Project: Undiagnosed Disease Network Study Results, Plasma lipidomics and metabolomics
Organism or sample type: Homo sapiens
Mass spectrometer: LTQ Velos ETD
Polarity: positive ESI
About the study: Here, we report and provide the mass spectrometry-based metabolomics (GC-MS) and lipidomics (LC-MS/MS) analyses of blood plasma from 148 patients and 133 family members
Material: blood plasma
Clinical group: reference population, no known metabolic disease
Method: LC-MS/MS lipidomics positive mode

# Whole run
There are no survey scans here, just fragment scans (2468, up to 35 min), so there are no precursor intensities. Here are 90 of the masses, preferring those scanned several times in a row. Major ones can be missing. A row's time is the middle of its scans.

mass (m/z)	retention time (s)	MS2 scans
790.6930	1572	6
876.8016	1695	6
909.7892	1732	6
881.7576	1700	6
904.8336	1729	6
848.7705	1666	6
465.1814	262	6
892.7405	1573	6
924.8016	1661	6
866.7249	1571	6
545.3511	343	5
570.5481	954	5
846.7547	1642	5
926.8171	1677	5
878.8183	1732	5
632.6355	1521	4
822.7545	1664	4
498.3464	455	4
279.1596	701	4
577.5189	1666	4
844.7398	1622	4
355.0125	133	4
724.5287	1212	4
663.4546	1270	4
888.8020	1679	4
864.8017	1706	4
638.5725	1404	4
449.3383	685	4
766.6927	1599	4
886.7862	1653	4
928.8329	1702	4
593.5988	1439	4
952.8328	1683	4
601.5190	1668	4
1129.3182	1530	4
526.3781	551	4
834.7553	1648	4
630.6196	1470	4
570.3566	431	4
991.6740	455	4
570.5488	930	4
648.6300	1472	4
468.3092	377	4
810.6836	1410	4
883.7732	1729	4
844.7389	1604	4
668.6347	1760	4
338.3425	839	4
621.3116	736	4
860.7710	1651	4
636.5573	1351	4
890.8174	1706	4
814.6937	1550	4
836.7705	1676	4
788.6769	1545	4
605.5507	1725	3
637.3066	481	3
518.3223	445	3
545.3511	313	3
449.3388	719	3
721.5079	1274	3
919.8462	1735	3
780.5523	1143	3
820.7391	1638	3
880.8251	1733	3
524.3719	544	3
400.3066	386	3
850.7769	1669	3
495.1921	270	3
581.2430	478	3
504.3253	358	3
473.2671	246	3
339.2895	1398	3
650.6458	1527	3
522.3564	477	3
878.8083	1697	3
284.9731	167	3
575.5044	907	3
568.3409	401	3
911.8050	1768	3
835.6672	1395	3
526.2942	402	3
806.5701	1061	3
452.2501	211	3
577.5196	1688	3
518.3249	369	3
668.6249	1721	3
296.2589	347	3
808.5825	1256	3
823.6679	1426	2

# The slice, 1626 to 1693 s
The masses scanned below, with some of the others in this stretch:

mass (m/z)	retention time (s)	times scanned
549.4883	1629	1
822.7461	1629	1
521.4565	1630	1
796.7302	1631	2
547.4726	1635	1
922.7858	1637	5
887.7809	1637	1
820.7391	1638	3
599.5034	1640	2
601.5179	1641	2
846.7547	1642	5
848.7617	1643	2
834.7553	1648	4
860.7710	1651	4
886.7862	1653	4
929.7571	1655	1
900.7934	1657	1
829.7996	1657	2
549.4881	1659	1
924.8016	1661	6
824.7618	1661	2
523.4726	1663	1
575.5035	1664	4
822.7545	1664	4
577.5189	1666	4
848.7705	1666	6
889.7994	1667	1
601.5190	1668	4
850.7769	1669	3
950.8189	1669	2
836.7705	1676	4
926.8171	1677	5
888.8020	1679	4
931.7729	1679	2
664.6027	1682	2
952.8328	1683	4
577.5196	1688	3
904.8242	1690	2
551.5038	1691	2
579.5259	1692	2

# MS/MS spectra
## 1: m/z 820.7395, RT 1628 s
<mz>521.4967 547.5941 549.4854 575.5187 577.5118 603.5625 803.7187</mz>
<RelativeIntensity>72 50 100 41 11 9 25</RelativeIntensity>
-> Composition C51H98NO6+; not identified further.

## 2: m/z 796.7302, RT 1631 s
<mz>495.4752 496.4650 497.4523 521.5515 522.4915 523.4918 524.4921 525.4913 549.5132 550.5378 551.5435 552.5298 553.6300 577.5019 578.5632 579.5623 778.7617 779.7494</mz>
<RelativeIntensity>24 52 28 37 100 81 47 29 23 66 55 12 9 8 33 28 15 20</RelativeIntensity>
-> Ion formula probably C49H96NO6+. The selected precursor is its M+2 isotope peak.

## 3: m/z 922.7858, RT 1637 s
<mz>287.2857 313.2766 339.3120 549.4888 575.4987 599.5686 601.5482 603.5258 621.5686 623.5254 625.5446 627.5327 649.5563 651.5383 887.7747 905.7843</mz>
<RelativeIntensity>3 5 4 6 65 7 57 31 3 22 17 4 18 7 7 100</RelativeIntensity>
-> Ion formula probably C59H104NO6+.
Assigned peaks:
m/z 905.7843 C59H103NO5+•
m/z 651.5383 C43H71O4+
m/z 649.5563 C44H73O3+
m/z 625.5446 C41H71NO3+•
m/z 623.5254 C38H71O6+
m/z 603.5258 C38H69NO4+•
m/z 549.4888 C35H65O4+

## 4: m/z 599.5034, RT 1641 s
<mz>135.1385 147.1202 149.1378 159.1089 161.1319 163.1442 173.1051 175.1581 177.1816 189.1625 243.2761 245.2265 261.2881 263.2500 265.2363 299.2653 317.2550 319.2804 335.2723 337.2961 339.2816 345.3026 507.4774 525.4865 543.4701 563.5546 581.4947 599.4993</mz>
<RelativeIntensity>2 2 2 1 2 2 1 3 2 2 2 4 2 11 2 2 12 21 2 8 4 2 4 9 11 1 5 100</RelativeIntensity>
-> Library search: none. Formula: undetermined. Precursor loses H2O to 581.4947. Low-mass fragments fit 163.1442 C7H19N2O2+.

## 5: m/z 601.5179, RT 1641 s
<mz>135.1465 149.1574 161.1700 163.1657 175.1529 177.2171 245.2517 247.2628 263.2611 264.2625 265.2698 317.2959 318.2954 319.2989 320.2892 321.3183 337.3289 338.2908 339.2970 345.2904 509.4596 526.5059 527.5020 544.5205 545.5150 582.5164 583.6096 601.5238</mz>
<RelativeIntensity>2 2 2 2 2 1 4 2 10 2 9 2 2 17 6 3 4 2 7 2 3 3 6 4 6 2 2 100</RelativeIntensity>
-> Ion formula probably C39H69O4+. A better scan would help confirm this.

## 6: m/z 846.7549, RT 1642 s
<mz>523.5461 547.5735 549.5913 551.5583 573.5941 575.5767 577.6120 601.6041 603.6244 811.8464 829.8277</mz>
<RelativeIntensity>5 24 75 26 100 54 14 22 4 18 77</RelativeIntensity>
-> Ion formula probably C53H100NO6+. A better scan would help confirm this.

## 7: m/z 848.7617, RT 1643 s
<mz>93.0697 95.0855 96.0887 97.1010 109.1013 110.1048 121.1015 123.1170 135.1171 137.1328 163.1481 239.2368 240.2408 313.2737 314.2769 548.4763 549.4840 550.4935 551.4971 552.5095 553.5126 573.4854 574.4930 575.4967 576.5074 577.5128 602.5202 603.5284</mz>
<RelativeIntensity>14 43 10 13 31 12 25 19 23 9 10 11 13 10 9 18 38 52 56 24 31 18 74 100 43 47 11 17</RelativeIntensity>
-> Composition C53H100NO6+; not identified further. The selected precursor is its M+2 isotope peak.

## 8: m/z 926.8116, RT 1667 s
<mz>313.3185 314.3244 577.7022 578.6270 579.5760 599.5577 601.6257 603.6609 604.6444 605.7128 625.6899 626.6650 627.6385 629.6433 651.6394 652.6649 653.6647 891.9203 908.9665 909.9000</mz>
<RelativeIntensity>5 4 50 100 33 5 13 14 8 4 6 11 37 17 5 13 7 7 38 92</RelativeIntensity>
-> Ion formula probably C59H106NO6+. The selected precursor is its M+2 isotope peak.

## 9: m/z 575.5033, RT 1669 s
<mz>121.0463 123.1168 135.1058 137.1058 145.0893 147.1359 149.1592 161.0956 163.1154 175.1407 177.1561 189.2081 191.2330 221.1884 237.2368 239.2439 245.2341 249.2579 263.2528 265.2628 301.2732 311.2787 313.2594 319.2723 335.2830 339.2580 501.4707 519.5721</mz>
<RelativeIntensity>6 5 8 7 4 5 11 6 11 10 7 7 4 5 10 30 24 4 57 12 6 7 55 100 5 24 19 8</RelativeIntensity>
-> Composition C37H67O4+; not identified further. A better scan would help confirm this.

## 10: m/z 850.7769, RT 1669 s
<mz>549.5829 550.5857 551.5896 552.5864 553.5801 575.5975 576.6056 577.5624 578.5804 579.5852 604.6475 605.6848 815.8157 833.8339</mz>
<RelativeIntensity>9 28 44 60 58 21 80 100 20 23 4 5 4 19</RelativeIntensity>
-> Composition C53H102NO6+; not identified further. The selected precursor is its M+2 isotope peak.

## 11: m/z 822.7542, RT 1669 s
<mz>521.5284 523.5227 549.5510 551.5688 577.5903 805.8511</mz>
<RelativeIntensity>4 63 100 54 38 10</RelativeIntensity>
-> Composition C51H100NO6+; not identified further. A better scan would help confirm this.

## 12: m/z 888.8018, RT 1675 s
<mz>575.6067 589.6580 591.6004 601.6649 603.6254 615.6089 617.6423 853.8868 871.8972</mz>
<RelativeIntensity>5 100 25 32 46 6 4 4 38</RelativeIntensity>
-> Composition C56H106NO6+; not identified further. A better scan would help confirm this.

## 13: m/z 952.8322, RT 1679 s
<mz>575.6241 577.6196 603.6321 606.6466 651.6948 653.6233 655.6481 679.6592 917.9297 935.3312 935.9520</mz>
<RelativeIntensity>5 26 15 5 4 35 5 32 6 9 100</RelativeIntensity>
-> Ion formula probably C61H110NO6+.
Assigned peaks:
m/z 679.6592 C44H87O4+
m/z 653.6233 C45H81O2+

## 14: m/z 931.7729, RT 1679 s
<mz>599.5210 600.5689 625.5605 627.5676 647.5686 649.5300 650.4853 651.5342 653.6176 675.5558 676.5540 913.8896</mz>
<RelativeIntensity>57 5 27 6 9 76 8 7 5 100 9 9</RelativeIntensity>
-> Composition C59H104NaO6+; not identified further. A better scan would help confirm this.

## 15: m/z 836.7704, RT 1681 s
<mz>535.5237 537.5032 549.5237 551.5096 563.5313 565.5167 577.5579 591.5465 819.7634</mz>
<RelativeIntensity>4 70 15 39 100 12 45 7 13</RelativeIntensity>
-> Ion formula probably C52H102NO6+. A better scan would help confirm this.

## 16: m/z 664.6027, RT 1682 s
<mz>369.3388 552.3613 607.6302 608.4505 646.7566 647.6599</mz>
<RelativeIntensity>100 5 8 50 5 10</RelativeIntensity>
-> Composition C45H78NO2+; not identified further. Likely class: Steroids and steroid derivatives. This ion alone may not settle the call.
Assigned peaks:
m/z 369.3388 C26H43N+•

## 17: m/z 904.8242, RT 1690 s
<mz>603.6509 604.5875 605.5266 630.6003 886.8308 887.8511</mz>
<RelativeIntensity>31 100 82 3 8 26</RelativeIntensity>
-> Ion formula probably C57H108NO6+. The selected precursor is its M+2 isotope peak.

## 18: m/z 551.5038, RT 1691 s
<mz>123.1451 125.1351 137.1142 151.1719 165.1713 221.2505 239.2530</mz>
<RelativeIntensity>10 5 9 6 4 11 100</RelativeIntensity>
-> Composition C35H67O4+; not identified further. A better scan would help confirm this.

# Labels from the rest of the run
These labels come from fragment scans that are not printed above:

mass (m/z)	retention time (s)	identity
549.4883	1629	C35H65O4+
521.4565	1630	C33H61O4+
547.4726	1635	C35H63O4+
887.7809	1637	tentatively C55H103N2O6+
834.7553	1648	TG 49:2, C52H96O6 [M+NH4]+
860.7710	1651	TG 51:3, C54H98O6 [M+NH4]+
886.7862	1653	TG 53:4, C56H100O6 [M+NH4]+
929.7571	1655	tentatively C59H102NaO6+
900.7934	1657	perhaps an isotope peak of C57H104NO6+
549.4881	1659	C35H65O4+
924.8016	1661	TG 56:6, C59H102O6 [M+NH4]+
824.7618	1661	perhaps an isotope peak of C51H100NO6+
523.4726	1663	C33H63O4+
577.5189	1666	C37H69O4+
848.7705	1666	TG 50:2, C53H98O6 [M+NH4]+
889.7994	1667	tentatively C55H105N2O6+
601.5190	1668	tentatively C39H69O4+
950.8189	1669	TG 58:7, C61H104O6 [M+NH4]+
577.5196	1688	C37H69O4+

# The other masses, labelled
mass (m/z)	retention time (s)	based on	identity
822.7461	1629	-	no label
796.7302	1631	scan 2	perhaps an isotope peak of C49H96NO6+
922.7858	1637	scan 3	tentatively C59H104NO6+
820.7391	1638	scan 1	probably C51H98NO6+
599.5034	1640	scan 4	no label
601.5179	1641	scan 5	tentatively C39H69O4+
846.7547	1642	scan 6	tentatively C53H100NO6+
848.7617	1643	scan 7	perhaps an isotope peak of C53H100NO6+
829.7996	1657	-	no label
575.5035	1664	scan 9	probably C37H67O4+
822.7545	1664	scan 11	probably C51H100NO6+
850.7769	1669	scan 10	perhaps an isotope peak of C53H102NO6+
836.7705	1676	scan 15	tentatively C52H102NO6+
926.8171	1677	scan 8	perhaps an isotope peak of C59H106NO6+
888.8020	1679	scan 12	probably C56H106NO6+
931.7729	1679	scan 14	probably C59H104NaO6+
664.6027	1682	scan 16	probably C45H78NO2+
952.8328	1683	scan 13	tentatively C61H110NO6+
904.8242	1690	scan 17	perhaps an isotope peak of C57H108NO6+
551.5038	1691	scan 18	probably C35H67O4+
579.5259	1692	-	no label